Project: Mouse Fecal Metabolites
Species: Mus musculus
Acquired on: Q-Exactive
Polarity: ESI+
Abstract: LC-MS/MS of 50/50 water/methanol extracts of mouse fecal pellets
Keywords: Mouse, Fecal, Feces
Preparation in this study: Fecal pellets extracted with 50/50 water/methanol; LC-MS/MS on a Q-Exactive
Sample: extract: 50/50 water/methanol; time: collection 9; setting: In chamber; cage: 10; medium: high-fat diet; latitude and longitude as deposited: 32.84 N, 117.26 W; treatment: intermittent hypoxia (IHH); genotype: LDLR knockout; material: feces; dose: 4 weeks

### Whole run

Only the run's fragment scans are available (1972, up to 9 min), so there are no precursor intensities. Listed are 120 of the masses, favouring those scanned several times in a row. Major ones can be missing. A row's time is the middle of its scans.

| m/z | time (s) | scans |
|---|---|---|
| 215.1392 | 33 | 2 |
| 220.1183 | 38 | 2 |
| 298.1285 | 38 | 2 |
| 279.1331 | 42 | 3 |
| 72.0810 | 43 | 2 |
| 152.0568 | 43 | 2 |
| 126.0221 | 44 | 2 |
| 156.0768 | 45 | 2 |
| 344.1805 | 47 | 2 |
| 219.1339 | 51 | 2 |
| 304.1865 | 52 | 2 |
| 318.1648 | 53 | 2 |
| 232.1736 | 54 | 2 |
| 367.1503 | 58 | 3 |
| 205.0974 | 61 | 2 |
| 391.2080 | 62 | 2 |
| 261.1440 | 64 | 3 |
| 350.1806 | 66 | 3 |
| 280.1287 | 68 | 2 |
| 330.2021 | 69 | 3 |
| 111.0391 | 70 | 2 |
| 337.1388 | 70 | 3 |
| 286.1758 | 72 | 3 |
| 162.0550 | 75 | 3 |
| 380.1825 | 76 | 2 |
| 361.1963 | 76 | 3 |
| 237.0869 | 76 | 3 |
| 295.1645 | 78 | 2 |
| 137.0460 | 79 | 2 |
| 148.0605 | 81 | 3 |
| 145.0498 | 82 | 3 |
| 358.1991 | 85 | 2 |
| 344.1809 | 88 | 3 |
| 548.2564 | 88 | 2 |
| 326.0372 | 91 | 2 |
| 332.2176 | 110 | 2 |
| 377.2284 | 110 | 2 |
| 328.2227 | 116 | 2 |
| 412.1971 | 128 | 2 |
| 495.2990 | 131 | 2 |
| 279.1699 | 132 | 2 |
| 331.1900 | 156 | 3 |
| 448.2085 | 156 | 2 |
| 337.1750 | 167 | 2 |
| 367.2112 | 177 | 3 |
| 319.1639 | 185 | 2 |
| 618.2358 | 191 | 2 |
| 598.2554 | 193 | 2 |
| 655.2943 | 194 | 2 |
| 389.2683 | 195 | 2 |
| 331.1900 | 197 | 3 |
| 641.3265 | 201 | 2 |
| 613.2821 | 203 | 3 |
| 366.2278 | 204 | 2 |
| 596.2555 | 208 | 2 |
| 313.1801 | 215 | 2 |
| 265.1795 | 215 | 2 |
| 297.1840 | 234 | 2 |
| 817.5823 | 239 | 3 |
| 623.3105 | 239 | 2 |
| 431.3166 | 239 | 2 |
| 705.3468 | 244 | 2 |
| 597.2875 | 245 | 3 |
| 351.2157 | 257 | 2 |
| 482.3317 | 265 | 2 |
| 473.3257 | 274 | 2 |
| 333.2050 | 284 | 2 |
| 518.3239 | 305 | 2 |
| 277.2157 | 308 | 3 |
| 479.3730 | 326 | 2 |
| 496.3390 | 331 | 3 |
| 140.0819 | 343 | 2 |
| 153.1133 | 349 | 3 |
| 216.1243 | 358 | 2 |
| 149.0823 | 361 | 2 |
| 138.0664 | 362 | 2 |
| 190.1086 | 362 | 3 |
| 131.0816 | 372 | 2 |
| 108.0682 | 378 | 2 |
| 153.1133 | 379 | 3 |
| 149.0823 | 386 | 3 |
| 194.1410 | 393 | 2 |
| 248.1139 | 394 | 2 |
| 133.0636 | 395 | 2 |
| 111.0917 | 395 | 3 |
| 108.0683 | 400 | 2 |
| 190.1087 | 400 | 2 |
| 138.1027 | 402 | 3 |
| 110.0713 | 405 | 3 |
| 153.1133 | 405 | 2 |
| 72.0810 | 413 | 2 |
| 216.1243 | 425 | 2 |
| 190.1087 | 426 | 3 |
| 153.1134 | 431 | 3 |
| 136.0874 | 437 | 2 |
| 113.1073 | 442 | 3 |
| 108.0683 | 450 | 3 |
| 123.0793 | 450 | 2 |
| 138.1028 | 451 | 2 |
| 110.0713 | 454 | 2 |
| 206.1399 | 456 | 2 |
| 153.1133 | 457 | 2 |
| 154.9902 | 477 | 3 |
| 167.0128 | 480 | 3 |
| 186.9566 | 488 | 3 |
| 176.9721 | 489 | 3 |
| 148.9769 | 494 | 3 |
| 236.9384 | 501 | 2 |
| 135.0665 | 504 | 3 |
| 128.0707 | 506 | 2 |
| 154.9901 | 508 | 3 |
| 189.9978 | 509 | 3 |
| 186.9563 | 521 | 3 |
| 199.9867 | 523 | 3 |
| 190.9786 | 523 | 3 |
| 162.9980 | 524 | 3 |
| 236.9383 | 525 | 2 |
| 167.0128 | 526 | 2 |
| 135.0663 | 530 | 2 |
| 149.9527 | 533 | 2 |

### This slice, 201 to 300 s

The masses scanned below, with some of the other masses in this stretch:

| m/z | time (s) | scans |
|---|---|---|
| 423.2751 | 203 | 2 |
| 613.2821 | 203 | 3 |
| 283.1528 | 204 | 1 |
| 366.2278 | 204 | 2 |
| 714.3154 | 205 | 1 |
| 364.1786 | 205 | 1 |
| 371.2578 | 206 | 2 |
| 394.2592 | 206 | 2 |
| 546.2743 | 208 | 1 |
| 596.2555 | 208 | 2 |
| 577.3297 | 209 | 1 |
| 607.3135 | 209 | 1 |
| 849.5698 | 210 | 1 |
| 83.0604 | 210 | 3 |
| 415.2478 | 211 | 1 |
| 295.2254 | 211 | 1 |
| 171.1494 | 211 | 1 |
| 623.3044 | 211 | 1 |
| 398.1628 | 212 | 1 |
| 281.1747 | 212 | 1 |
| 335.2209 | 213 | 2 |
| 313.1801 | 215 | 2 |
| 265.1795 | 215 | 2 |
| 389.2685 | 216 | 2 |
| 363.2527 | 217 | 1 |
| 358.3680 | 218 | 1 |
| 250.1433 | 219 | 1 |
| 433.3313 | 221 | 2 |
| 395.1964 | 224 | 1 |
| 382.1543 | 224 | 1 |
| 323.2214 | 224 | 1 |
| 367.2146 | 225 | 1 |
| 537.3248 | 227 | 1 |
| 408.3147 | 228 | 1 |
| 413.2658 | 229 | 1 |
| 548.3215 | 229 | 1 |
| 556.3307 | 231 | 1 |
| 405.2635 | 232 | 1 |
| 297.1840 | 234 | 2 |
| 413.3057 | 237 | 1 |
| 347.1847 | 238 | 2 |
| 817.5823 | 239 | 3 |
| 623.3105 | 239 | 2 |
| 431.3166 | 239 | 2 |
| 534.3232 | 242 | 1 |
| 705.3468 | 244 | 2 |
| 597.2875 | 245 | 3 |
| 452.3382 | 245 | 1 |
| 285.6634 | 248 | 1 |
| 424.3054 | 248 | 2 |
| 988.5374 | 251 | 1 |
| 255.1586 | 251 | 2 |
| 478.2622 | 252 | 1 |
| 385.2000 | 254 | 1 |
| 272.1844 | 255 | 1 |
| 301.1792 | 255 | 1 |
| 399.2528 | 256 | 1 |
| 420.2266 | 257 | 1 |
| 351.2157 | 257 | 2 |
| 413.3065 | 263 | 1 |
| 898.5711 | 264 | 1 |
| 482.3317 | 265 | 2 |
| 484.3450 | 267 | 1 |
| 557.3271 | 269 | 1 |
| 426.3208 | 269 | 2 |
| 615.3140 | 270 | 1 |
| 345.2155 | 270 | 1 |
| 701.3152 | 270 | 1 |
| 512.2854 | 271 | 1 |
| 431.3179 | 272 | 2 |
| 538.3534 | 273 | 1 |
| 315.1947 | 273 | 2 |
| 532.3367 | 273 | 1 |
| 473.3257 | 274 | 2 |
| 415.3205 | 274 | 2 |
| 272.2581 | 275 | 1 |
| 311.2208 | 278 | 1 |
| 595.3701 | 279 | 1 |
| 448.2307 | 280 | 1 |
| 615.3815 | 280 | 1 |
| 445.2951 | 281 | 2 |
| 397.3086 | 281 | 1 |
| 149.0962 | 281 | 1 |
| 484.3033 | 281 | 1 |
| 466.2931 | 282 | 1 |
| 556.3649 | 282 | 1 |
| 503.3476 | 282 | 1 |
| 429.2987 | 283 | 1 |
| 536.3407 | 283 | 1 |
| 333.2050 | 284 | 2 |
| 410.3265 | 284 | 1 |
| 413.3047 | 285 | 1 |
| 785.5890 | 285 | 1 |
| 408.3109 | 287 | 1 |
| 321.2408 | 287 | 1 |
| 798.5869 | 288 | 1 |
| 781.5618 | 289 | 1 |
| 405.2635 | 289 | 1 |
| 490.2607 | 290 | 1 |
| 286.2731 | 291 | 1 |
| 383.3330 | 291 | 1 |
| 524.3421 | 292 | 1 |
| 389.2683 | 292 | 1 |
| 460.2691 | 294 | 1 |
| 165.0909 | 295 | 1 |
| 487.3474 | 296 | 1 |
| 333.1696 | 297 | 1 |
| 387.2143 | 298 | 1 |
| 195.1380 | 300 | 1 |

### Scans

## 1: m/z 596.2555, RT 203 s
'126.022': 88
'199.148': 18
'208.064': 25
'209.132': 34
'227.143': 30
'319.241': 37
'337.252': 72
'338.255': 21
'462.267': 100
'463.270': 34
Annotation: [M+H]+ of C26H45NO10S2; a weak lead is 3-Sulfocholyltaurine, CC(CCC(=O)NCCS(=O)(=O)O)C1CCC2C3C(O)CC4CC(OS(=O)(=O)O)CCC4(C)C3CC(O)C12C or something close to it. (p = 0.52). Class: Steroids and steroid derivatives.
Structure candidates for C26H45NO10S2 [M+H]+, most likely first: 3-Sulfocholyltaurine, CC(CCC(=O)NCCS(=O)(=O)O)C1CCC2C3C(O)CC4CC(OS(=O)(=O)O)CCC4(C)C3CC(O)C12C 0.40 | CC(CCC(=O)NCCS(=O)(=O)O)C1CCC2C3C(OS(=O)(=O)O)CC4CC(O)CCC4(C)C3CC(O)C12C 0.13 | CC(CCC(=O)NCCS(=O)(=O)O)C1CCC2C3C(OS(=O)(=O)O)C(O)C4CC(O)CCC4(C)C3CCC12C 0.06 | other 0.41
Assigned peaks: m/z 126.022 C2H8NO3S+ | m/z 199.148 C15H19+ | m/z 208.064 C7H14NO4S+ | m/z 209.132 C16H17+ | m/z 227.143 C16H19O+ | m/z 319.241 C24H31+ | m/z 337.252 C24H33O+

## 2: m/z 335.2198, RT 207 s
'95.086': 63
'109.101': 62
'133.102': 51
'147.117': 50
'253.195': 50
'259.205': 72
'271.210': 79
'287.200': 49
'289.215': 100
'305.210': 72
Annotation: Likely formula C20H30O4 ([M+H]+, ion C20H31O4+). (p = 0.81).
Assigned peaks: m/z 95.086 C7H11+ | m/z 109.101 C8H13+ | m/z 133.102 C10H13+ | m/z 147.117 C11H15+ | m/z 253.195 C19H25+ | m/z 259.205 C18H27O+ (C2H4O3 lost) | m/z 287.200 C19H27O2+ (CH4O2 lost) | m/z 289.215 C19H29O2+ (CH2O2 lost) | m/z 305.210 C19H29O3+ (CH2O lost)

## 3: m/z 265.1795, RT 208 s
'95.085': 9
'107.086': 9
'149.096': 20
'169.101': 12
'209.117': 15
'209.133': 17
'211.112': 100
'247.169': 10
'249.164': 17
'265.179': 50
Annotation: The ion is C16H25O3+. Some main peaks are unassigned, so the spectrum may be mixed.

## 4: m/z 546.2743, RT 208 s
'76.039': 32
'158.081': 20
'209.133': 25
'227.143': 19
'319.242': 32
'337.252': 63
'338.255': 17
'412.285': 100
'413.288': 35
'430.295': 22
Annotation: [M+H]+ of C26H43NO9S; a weak lead is CC(CCC(=O)NCC(=O)O)C1CCC2C3C(O)CC4CC(OS(=O)(=O)O)CCC4(C)C3CC(O)C12C or something close to it. (p = 0.52). Class: Steroids and steroid derivatives.
Structure candidates for C26H43NO9S [M+H]+, most likely first: CC(CCC(=O)NCC(=O)O)C1CCC2C3C(O)CC4CC(OS(=O)(=O)O)CCC4(C)C3CC(O)C12C 0.20 | CC(CCC(=O)NCC(=O)O)C1CCC2C3C(OS(=O)(=O)O)CC4CC(O)CCC4(C)C3CC(O)C12C 0.06 | other 0.74
Assigned peaks: m/z 76.039 C2H6NO2+ | m/z 158.081 C7H12NO3+ | m/z 209.133 C16H17+ | m/z 227.143 C16H19O+ | m/z 319.242 C24H31+ | m/z 337.252 C24H33O+ | m/z 430.295 C23H44NO4S+

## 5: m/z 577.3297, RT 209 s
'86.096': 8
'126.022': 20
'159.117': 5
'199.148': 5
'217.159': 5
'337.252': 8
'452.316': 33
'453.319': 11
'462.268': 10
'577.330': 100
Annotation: Ion formula probably C31H49N2O6S+. (p = 0.76). Class: Steroids and steroid derivatives.
Assigned peaks: m/z 86.096 C5H12N+ | m/z 126.022 C2H8NO3S+ | m/z 159.117 C12H15+ | m/z 199.148 C15H19+ | m/z 217.159 C15H21O+ | m/z 452.316 C29H42NO3+ | m/z 577.330 C31H49N2O6S+ precursor

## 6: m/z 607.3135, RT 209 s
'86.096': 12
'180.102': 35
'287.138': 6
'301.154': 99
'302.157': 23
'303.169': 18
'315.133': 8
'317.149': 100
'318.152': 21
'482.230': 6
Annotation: Likely formula C33H42N4O7 ([M+H]+, ion C33H43N4O7+). (p = 0.74). Class: Tetrapyrroles and derivatives.
Assigned peaks: m/z 86.096 C5H12N+ | m/z 180.102 C10H14NO2+ | m/z 287.138 C16H19N2O3+ | m/z 301.154 C17H21N2O3+ | m/z 303.169 C17H23N2O3+ | m/z 315.133 C17H19N2O4+ | m/z 317.149 C17H21N2O4+

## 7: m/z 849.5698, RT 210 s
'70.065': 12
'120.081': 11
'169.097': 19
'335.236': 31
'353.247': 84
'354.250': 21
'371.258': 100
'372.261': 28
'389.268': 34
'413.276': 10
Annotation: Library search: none. Formula: undetermined. Low-mass fragments fit 120.081 C8H10N+, 70.065 C4H8N+.

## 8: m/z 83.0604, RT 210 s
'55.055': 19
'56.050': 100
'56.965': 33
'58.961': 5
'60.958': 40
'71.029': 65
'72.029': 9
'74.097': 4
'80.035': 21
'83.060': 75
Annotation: The ion is C4H7N2+. This scan alone may not settle the call.

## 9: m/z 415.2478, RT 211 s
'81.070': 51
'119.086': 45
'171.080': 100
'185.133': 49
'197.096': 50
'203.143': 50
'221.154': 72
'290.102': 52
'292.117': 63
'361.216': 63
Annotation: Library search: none. Formula: undetermined. Losses from the precursor: 3 H2O to 361.216. Low-mass fragments fit 119.086 C9H11+, 81.070 C6H9+.

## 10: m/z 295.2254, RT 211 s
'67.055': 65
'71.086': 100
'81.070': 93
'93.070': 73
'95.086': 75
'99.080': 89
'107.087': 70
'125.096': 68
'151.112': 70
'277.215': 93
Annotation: Likely formula C18H30O3 ([M+H]+, ion C18H31O3+). (p = 0.93). Class: Fatty Acyls.
Assigned peaks: m/z 67.055 C5H7+ | m/z 71.086 C5H11+ | m/z 81.070 C6H9+ | m/z 93.070 C7H9+ | m/z 95.086 C7H11+ | m/z 99.080 C6H11O+ | m/z 107.087 C8H11+ | m/z 125.096 C8H13O+ | m/z 151.112 C10H15O+ | m/z 277.215 C18H29O2+ (H2O lost)

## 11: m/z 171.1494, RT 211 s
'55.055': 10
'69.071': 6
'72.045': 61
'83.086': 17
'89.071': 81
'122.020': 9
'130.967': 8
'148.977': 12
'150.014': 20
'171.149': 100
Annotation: [M+H]+ of C9H18N2O; best candidate, uncertain: 3-Cyclohexyl-1,1-dimethylurea, CN(C)C(=O)NC1CCCCC1. (p = 0.61).
Structure candidates for C9H18N2O [M+H]+, most likely first: 3-Cyclohexyl-1,1-dimethylurea, CN(C)C(=O)NC1CCCCC1 0.61 | other 0.39
Assigned peaks: m/z 55.055 C4H7+ | m/z 69.071 C5H9+ | m/z 72.045 C3H6NO+ (C6H13N lost) | m/z 83.086 C6H11+ (C3H8N2O lost) | m/z 89.071 C3H9N2O+ (C6H10 lost) | m/z 171.149 C9H19N2O+ precursor

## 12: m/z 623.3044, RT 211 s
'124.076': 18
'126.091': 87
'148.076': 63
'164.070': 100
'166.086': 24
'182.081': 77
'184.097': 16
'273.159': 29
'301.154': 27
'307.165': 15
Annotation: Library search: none. Formula: undetermined.

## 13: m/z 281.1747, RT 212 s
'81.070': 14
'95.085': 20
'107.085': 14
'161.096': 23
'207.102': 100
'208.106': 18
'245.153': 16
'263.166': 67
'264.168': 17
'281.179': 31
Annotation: Likely formula C16H24O4 ([M+H]+, ion C16H25O4+). (p = 0.86).
Structure candidates for C16H24O4 [M+H]+, most likely first: CC1CCCC=CC2CC(O)CC2C(O)C=CC(=O)O1 0.20 | other 0.80
Assigned peaks: m/z 81.070 C6H9+ | m/z 95.085 C7H11+ | m/z 107.085 C8H11+ | m/z 161.096 C11H13O+ | m/z 207.102 C12H15O3+ (C4H10O lost) | m/z 245.153 C16H21O2+ (2 H2O lost) | m/z 263.166 C16H23O3+ (H2O lost)

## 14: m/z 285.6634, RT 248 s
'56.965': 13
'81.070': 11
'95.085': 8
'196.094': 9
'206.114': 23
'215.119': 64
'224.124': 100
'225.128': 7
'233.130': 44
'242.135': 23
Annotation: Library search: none. Formula: undetermined. Low-mass fragments fit 81.070 C6H9+.

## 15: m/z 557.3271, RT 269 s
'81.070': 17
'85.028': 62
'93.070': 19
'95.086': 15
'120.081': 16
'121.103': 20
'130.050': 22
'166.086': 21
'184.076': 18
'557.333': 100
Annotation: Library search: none. Formula: undetermined. Low-mass fragments fit 130.050 C5H8NO3+, 120.081 C8H10N+, 95.086 C7H11+, 93.070 C7H9+, 85.028 C4H5O2+, 81.070 C6H9+. Commonly read as 120.081 (phenylalanine immonium), though other structures fit.

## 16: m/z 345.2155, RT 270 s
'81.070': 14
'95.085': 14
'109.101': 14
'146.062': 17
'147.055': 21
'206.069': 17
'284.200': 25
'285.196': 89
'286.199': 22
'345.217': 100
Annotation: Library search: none. Formula: undetermined. Losses from the precursor: C2H4O2 to 285.196. Low-mass fragments fit 109.101 C8H13+, 95.085 C7H11+, 81.070 C6H9+.

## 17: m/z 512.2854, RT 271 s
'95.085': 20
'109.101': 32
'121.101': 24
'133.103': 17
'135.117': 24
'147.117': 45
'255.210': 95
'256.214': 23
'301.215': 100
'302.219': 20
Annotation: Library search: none. Formula: undetermined. Low-mass fragments fit 147.117 C11H15+, 135.117 C10H15+, 121.101 C9H13+, 109.101 C8H13+, 95.085 C7H11+.

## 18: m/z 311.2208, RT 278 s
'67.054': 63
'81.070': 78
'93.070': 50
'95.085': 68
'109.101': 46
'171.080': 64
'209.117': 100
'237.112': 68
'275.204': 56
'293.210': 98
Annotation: The ion is C18H31O4+. (p = 1.00).
Assigned peaks: m/z 67.054 C5H7+ | m/z 81.070 C6H9+ | m/z 93.070 C7H9+ | m/z 95.085 C7H11+ | m/z 109.101 C8H13+ | m/z 171.080 C12H11O+ | m/z 209.117 C12H17O3+ | m/z 293.210 C18H29O3+ (H2O lost)

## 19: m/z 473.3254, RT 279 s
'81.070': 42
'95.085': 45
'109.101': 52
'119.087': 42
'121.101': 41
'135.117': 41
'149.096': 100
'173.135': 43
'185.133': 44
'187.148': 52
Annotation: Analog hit: a known compound | C=C(C)C1CCC2(C(=O)O)CCC3(C)C(CCC4C5(C)CCC(=O)C(C)(C)C5C(O)CC43C)C12 | [M+H]+ | delta +1.9793 | +O -CH2. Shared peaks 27, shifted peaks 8. So [M+H]+ of C29H44O5. The formula is firmer than the structure.
Assigned peaks: m/z 81.070 C6H9+ | m/z 95.085 C7H11+ | m/z 109.101 C8H13+ | m/z 121.101 C9H13+ | m/z 135.117 C10H15+ | m/z 149.096 C10H13O+ | m/z 185.133 C14H17+ | m/z 187.148 C14H19+

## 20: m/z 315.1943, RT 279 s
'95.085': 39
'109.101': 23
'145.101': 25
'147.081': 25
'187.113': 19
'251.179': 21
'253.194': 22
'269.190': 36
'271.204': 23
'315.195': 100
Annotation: The ion is C20H27O3+. (p = 1.00).
Assigned peaks: m/z 95.085 C7H11+ | m/z 109.101 C8H13+ | m/z 145.101 C11H13+ | m/z 147.081 C10H11O+ | m/z 187.113 C13H15O+ | m/z 251.179 C19H23+ (CH2O2 + H2O lost) | m/z 253.194 C19H25+ (CH2O3 lost) | m/z 269.190 C19H25O+ (CH2O2 lost) | m/z 271.204 C19H27O+ (CO2 lost) | m/z 315.195 C20H27O3+ precursor

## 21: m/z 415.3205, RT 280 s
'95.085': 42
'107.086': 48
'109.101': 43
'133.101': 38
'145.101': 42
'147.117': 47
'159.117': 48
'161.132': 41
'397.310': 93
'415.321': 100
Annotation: The ion is C27H43O3+. (p = 1.00). Class: Steroids and steroid derivatives.
Assigned peaks: m/z 95.085 C7H11+ | m/z 107.086 C8H11+ | m/z 109.101 C8H13+ | m/z 133.101 C10H13+ | m/z 145.101 C11H13+ | m/z 147.117 C11H15+ | m/z 159.117 C12H15+ | m/z 161.132 C12H17+ | m/z 397.310 C27H41O2+ (H2O lost) | m/z 415.321 C27H43O3+ precursor

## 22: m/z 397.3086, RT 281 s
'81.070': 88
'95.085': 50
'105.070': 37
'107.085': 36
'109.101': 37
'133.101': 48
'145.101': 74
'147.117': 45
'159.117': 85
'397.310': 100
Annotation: The ion is C27H41O2+. (p = 1.00). Class: Steroids and steroid derivatives.
Assigned peaks: m/z 81.070 C6H9+ | m/z 95.085 C7H11+ | m/z 105.070 C8H9+ | m/z 107.085 C8H11+ | m/z 109.101 C8H13+ | m/z 133.101 C10H13+ | m/z 145.101 C11H13+ | m/z 147.117 C11H15+ | m/z 159.117 C12H15+ | m/z 397.310 C27H41O2+ precursor

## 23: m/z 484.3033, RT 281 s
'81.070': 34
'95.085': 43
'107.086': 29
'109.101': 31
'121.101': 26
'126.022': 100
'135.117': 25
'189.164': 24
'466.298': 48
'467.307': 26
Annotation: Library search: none. Formula: undetermined. Low-mass fragments fit 135.117 C10H15+, 121.101 C9H13+, 109.101 C8H13+, 107.086 C8H11+, 95.085 C7H11+, 81.070 C6H9+.

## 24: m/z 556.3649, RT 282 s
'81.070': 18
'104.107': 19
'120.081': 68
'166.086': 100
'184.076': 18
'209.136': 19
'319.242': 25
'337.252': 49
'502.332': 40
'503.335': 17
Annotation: [M+H]+ of C33H49NO6. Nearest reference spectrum Phe-CA, CC(CCC(=O)NC(Cc1ccccc1)C(=O)O)C1CCC2C3C(O)CC4CC(O)CCC4(C)C3CC(O)C12C; the fit is partial, so an isomer is as likely. Ambiguous: Phe-gMCA (CC(CCC(=O)NC(Cc1ccccc1)C(=O)O)C1CCC2C3C(O)C(O)C4CC(O)CCC4(C)C3CCC12C) fits too.
Assigned peaks: m/z 81.070 C6H9+ | m/z 120.081 C8H10N+ | m/z 166.086 C9H12NO2+ | m/z 319.242 C24H31+ | m/z 337.252 C24H33O+ | m/z 502.332 C33H44NO3+ (3 H2O lost)

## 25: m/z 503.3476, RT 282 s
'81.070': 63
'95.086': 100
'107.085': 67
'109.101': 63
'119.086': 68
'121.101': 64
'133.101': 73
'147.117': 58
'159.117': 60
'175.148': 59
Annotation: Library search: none. Candidate ion formulas, none certain: C29H47N2O5+ 0.68. Under C29H47N2O5+: assigned ions: 175.148 C13H19+, 159.117 C12H15+, 147.117 C11H15+, 133.101 C10H13+, 121.101 C9H13+, 119.086 C9H11+, 109.101 C8H13+, 107.085 C8H11+, 95.086 C7H11+, 81.070 C6H9+.

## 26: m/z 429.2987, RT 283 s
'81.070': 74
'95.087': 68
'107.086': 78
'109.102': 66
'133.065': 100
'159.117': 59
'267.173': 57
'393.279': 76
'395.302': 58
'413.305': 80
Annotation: The ion is C27H41O4+. (p = 0.99).
Assigned peaks: m/z 81.070 C6H9+ | m/z 95.087 C7H11+ | m/z 107.086 C8H11+ | m/z 109.102 C8H13+ | m/z 133.065 C9H9O+ | m/z 159.117 C12H15+ | m/z 267.173 C19H23O+ | m/z 393.279 C27H37O2+ (2 H2O lost)

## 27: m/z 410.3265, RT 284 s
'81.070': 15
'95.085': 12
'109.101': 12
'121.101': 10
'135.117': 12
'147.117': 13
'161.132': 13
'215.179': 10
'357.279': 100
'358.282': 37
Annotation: [M+NH4]+ of C24H40O4; probably Hyodeoxycholic acid, CC(CCC(=O)O)C1CCC2C3CC(O)C4CC(O)CCC4(C)C3CCC12C or a near isomer. (p = 0.80). Class: Steroids and steroid derivatives.
Structure candidates for C24H40O4 [M+NH4]+, most likely first: Hyodeoxycholic acid, CC(CCC(=O)O)C1CCC2C3CC(O)C4CC(O)CCC4(C)C3CCC12C 0.12 | 11beta,12beta-Dihydroxy-5beta-cholan-24-oic Acid, CC(CCC(=O)O)C1CCC2C3CCC4CCCCC4(C)C3C(O)C(O)C12C 0.11 | CC(CCC(=O)O)C1CCC2C3CCC4CC(O)CCC4(C)C3C(O)CC12C 0.06 | 1beta,3alpha-Dihydroxy-5beta-cholan-24-oic Acid, CC(CCC(=O)O)C1CCC2C3CCC4CC(O)CC(O)C4(C)C3CCC12C 0.04 | CC1C(O)C2C3CCC(CCCC(=O)O)C3(C)CCC2C2(C)CCC(O)CC12 0.03 | other 0.64
Assigned peaks: m/z 81.070 C6H9+ | m/z 95.085 C7H11+ | m/z 109.101 C8H13+ | m/z 121.101 C9H13+ | m/z 135.117 C10H15+ | m/z 147.117 C11H15+ | m/z 161.132 C12H17+ | m/z 215.179 C16H23+ | m/z 357.279 C24H37O2+ (2 H2O + NH3 lost)

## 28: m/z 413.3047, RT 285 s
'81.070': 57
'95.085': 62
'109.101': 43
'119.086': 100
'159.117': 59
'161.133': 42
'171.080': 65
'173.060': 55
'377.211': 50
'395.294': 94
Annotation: The ion is C27H41O3+. (p = 0.99).
Assigned peaks: m/z 81.070 C6H9+ | m/z 95.085 C7H11+ | m/z 109.101 C8H13+ | m/z 119.086 C9H11+ | m/z 159.117 C12H15+ | m/z 161.133 C12H17+ | m/z 171.080 C12H11O+ | m/z 173.060 C11H9O2+ | m/z 395.294 C27H39O2+ (H2O lost)

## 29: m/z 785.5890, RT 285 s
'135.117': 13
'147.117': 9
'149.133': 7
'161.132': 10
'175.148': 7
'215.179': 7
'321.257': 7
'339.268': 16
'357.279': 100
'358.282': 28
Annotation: Elutes with scan 27, and the two masses fit one molecule, C24H40O4, as [M+NH4]+ there and [2M+H]+ here. That would make the ion C48H81O8+.
Assigned peaks: m/z 135.117 C10H15+ | m/z 147.117 C11H15+ | m/z 149.133 C11H17+ | m/z 161.132 C12H17+ | m/z 175.148 C13H19+ | m/z 215.179 C16H23+ | m/z 321.257 C24H33+ | m/z 339.268 C24H35O+ | m/z 357.279 C24H37O2+

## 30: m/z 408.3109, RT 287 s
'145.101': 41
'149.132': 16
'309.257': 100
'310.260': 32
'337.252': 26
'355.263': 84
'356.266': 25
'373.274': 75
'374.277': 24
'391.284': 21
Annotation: Formula C24H38O4, ion [M+NH4]+. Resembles 12-Ketolithocholic acid (CC(CCC(=O)O)C1CCC2C3CCC4CC(O)CCC4(C)C3CC(=O)C12C) but not peak for peak; possibly an isomer. Class: Lipids and lipid-like molecules > Steroids and steroid derivatives.
Assigned peaks: m/z 145.101 C11H13+ | m/z 149.132 C11H17+ | m/z 309.257 C23H33+ | m/z 337.252 C24H33O+ | m/z 355.263 C24H35O2+ (2 H2O + NH3 lost) | m/z 373.274 C24H37O3+ (H2O + NH3 lost) | m/z 391.284 C24H39O4+ (NH3 lost)

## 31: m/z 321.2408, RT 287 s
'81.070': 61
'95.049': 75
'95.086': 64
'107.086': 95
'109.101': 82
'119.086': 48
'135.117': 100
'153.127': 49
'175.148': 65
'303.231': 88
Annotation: Likely formula C20H32O3 ([M+H]+, ion C20H33O3+). (p = 0.77).
Assigned peaks: m/z 81.070 C6H9+ | m/z 95.049 C6H7O+ | m/z 95.086 C7H11+ | m/z 107.086 C8H11+ | m/z 109.101 C8H13+ | m/z 119.086 C9H11+ | m/z 135.117 C10H15+ | m/z 153.127 C10H17O+ | m/z 175.148 C13H19+ | m/z 303.231 C20H31O2+ (H2O lost)

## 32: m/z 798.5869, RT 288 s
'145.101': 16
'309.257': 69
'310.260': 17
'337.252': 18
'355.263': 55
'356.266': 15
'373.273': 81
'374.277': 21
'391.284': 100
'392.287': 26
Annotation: Appears at about the same time as scan 30, and the two masses fit one molecule, C24H38O4, as [M+NH4]+ there and [2M+NH4]+ here. So this ion is probably C48H80NO8+.
Assigned peaks: m/z 145.101 C11H13+ | m/z 309.257 C23H33+ | m/z 337.252 C24H33O+ | m/z 355.263 C24H35O2+ | m/z 373.273 C24H37O3+ | m/z 391.284 C24H39O4+

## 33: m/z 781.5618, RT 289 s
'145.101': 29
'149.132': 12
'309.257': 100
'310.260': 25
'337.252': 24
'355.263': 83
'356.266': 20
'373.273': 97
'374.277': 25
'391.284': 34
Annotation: Comes out with scan 30, and together they fit one molecule, C24H38O4, as [M+NH4]+ there and [2M+H]+ here. That would make the ion C48H77O8+.
Assigned peaks: m/z 145.101 C11H13+ | m/z 149.132 C11H17+ | m/z 309.257 C23H33+ | m/z 337.252 C24H33O+ | m/z 355.263 C24H35O2+ | m/z 373.273 C24H37O3+ | m/z 391.284 C24H39O4+

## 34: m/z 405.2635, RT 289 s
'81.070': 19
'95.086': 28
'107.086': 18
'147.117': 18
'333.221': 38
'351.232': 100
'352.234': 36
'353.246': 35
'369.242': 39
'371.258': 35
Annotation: Likely formula C24H36O5 ([M+H]+, ion C24H37O5+). (p = 0.92). Class: Steroids and steroid derivatives.
Structure candidates for C24H36O5 [M+H]+, most likely first: 6,7-diketolithocholic acid, CC(CCC(=O)O)C1CCC2C3C(=O)C(=O)C4CC(O)CCC4(C)C3CCC12C 0.07 | 2beta,3beta-Dihydroxy-6-oxo-5alpha-chol-7-en-24-oic acid, CC(CCC(=O)O)C1CCC2C3=CC(=O)C4CC(O)C(O)CC4(C)C3CCC21C 0.04 | other 0.89
Assigned peaks: m/z 81.070 C6H9+ | m/z 95.086 C7H11+ | m/z 107.086 C8H11+ | m/z 147.117 C11H15+ | m/z 333.221 C24H29O+ | m/z 351.232 C24H31O2+ (3 H2O lost) | m/z 369.242 C24H33O3+ (2 H2O lost)

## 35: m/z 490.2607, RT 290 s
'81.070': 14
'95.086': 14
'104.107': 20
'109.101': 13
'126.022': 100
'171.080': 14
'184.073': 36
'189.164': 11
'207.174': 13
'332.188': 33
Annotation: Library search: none. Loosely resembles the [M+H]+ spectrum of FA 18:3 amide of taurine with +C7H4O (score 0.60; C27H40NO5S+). Candidate ion formulas, none certain: C27H40NO5S+ 0.23. Low-mass fragments fit 109.101 C8H13+, 104.107 C5H14NO+, 95.086 C7H11+, 81.070 C6H9+. Commonly read as 104.107 (choline), though other structures fit.

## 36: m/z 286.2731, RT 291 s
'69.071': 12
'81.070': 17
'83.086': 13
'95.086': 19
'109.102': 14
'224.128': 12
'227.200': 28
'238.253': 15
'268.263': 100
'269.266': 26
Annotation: Likely formula C17H35NO2 ([M+H]+, ion C17H36NO2+). (p = 0.90).
Assigned peaks: m/z 69.071 C5H9+ | m/z 81.070 C6H9+ | m/z 83.086 C6H11+ | m/z 95.086 C7H11+ | m/z 109.102 C8H13+ | m/z 227.200 C14H27O2+ (C3H9N lost) | m/z 238.253 C16H32N+ (CH4O2 lost) | m/z 268.263 C17H34NO+ (H2O lost)

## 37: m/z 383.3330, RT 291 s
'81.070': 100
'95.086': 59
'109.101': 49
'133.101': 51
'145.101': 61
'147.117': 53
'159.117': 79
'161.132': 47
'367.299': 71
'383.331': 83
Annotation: The ion is C27H43O+. (p = 1.00). Class: Steroids and steroid derivatives.
Assigned peaks: m/z 81.070 C6H9+ | m/z 95.086 C7H11+ | m/z 109.101 C8H13+ | m/z 133.101 C10H13+ | m/z 145.101 C11H13+ | m/z 147.117 C11H15+ | m/z 159.117 C12H15+ | m/z 161.132 C12H17+ | m/z 367.299 C26H39O+ (CH4 lost) | m/z 383.331 C27H43O+ precursor

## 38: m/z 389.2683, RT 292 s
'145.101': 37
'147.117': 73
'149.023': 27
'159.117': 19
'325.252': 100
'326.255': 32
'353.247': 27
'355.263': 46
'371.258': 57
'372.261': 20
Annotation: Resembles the [M+H-H2O]+ spectrum of 12-Ketolithocholic acid (CC(CCC(=O)O)C1CCC2C3CCC4CC(O)CCC4(C)C3CC(=O)C12C, m/z 373.2737); the precursor differs by +O. 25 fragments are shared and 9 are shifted. That gives C24H37O4+. The scaffold is a hypothesis.
Assigned peaks: m/z 145.101 C11H13+ | m/z 147.117 C11H15+ | m/z 159.117 C12H15+ | m/z 325.252 C23H33O+ (CH2O2 + H2O lost) | m/z 353.247 C24H33O2+ (2 H2O lost) | m/z 371.258 C24H35O3+ (H2O lost)

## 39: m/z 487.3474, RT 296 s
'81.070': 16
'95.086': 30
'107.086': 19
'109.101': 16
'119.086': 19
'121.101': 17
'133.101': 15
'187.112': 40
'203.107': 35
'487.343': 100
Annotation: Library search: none. Candidate ion formulas, none certain: C24H47N4O6+ 0.27. Low-mass fragments fit 133.101 C10H13+, 121.101 C9H13+, 119.086 C9H11+, 109.101 C8H13+, 107.086 C8H11+, 95.086 C7H11+, 81.070 C6H9+.

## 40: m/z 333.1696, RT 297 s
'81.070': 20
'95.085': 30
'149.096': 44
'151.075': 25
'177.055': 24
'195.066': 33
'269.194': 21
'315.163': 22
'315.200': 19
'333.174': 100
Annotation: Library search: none. Candidate ion formulas, none certain: C19H25O5+ 0.78. Under C19H25O5+: assigned ions: 195.066 C10H11O4+, 177.055 C10H9O3+, 151.075 C9H11O2+, 149.096 C10H13O+, 95.085 C7H11+, 81.070 C6H9+.

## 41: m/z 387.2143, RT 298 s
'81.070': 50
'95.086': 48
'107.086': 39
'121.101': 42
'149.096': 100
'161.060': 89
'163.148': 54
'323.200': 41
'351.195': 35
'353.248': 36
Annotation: The ion is C21H32NaO5+. This ion alone may not settle the call. (p = 0.94).
Assigned peaks: m/z 81.070 C6H9+ | m/z 95.086 C7H11+ | m/z 107.086 C8H11+ | m/z 121.101 C9H13+ | m/z 149.096 C10H13O+ | m/z 161.060 C10H9O2+ | m/z 163.148 C12H19+ | m/z 323.200 C20H28NaO2+ (CH2O2 + H2O lost)

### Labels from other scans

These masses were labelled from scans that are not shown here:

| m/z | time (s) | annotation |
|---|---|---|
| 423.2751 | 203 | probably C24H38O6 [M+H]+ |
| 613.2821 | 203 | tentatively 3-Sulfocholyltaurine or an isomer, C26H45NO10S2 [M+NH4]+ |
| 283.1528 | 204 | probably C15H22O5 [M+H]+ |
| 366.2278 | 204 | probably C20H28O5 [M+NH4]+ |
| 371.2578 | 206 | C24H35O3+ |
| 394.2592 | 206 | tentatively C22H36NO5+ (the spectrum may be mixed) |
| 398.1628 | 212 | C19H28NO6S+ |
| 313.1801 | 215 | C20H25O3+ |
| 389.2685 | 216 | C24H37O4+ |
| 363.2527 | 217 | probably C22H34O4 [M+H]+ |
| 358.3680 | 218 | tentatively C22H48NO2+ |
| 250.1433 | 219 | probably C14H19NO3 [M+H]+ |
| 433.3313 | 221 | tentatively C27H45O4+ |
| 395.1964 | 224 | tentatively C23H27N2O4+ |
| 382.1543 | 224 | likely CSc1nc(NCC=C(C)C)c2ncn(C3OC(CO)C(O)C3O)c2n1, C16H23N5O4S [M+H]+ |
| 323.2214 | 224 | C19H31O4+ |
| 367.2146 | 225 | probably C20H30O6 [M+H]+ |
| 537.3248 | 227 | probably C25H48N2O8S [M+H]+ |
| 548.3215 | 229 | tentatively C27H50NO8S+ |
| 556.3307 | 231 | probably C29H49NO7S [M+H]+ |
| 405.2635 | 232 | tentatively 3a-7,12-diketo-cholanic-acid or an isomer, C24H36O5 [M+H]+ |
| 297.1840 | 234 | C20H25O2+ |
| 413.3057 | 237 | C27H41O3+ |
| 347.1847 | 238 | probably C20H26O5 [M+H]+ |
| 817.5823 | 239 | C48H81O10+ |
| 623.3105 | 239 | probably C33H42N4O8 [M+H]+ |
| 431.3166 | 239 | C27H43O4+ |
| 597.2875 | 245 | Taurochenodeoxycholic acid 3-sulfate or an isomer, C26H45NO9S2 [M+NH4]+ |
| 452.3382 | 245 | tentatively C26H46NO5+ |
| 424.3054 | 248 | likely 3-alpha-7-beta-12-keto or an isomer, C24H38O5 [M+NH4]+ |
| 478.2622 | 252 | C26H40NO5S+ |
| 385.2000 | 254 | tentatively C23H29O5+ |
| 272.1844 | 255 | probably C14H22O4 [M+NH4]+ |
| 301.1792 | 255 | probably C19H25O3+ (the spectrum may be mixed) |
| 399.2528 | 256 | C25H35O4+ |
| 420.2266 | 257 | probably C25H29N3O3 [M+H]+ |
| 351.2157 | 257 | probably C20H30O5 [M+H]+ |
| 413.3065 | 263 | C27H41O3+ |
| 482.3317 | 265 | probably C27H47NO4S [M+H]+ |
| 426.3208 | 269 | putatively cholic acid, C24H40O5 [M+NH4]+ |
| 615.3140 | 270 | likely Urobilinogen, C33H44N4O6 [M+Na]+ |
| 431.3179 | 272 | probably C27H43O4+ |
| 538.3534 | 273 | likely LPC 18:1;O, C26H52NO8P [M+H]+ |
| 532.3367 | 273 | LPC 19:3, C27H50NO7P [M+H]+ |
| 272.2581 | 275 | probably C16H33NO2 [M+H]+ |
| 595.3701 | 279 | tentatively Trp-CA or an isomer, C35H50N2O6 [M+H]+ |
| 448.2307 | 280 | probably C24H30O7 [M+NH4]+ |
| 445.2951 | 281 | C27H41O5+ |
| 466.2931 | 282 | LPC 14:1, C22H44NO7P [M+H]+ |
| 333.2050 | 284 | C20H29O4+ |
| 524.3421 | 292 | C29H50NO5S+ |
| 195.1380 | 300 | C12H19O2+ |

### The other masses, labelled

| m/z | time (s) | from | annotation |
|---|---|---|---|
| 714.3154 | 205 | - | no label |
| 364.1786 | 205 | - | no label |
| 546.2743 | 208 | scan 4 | tentatively CC(CCC(=O)NCC(=O)O)C1CCC2C3C(O)CC4CC(OS(=O)(=O)O)CCC4(C)C3CC(O)C12C or an isomer, C26H43NO9S [M+H]+ |
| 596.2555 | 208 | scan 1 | tentatively 3-Sulfocholyltaurine or an isomer, C26H45NO10S2 [M+H]+ |
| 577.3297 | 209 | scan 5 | tentatively C31H49N2O6S+ |
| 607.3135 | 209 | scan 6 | probably C33H42N4O7 [M+H]+ |
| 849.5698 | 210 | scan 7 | no label |
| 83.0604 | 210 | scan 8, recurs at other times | probably C4H7N2+ (perhaps background, or a peak's tail) |
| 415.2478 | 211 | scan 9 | no label |
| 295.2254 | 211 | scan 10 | probably C18H30O3 [M+H]+ |
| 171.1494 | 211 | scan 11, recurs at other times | tentatively 3-Cyclohexyl-1,1-dimethylurea, C9H18N2O [M+H]+ (perhaps background, or a peak's tail) |
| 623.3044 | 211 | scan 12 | no label |
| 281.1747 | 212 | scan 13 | probably C16H24O4 [M+H]+ |
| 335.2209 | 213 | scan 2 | probably C20H30O4 [M+H]+ |
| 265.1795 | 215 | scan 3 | probably C16H25O3+ (the spectrum may be mixed) |
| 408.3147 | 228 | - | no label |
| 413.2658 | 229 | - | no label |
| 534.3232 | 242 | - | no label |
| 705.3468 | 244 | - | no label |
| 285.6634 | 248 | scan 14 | no label |
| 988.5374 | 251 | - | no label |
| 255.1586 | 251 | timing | probably [M+H]+ of the molecule that gives 272.1844 (C14H22O4) |
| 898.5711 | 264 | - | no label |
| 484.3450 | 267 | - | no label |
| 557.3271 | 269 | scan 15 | no label |
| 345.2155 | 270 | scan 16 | no label |
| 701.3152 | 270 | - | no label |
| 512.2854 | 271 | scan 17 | no label |
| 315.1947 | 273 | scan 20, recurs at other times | C20H27O3+ (perhaps background, or a peak's tail) |
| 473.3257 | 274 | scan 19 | probably C29H44O5 [M+H]+ |
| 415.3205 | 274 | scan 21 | C27H43O3+ |
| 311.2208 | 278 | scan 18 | C18H31O4+ |
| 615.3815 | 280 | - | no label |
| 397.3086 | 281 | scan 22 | C27H41O2+ |
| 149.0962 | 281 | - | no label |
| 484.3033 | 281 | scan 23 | no label |
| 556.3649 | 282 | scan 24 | tentatively Phe-CA or an isomer, C33H49NO6 [M+H]+ |
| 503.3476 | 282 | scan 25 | no label |
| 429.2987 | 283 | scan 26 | C27H41O4+ |
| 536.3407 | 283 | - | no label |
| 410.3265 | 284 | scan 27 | likely Hyodeoxycholic acid or an isomer, C24H40O4 [M+NH4]+ |
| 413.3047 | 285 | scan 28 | C27H41O3+ |
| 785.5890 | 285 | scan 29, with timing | probably [2M+H]+ of the molecule that gives 410.3265 (likely Hyodeoxycholic acid or an isomer) |
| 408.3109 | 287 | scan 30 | tentatively 12-Ketolithocholic acid or an isomer, C24H38O4 [M+NH4]+ |
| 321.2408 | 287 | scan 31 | probably C20H32O3 [M+H]+ |
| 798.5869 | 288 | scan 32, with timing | probably [2M+NH4]+ of the molecule that gives 408.3109 (tentatively 12-Ketolithocholic acid or an isomer) |
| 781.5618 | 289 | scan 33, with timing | probably [2M+H]+ of the molecule that gives 408.3109 (tentatively 12-Ketolithocholic acid or an isomer) |
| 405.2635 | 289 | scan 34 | probably C24H36O5 [M+H]+ |
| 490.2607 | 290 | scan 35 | no label |
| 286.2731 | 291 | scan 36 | probably C17H35NO2 [M+H]+ |
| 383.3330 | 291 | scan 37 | C27H43O+ |
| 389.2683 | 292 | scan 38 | C24H37O4+ |
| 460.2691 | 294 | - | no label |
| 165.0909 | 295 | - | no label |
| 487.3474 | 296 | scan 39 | no label |
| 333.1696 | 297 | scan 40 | no label |
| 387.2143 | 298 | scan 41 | probably C21H32NaO5+ |

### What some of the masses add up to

- At 255 s, 2 masses probably come from one molecule, C14H22O4: 272.1844 [M+NH4]+ and 255.1586 [M+H]+.
- At 284 s, 2 masses probably come from one molecule, likely Hyodeoxycholic acid or an isomer (C24H40O4): 410.3265 [M+NH4]+ and 785.5890 [2M+H]+.
- At 287 s, 3 masses probably come from one molecule, tentatively 12-Ketolithocholic acid or an isomer (C24H38O4): 408.3109 [M+NH4]+, 781.5618 [2M+H]+ and 798.5869 [2M+NH4]+.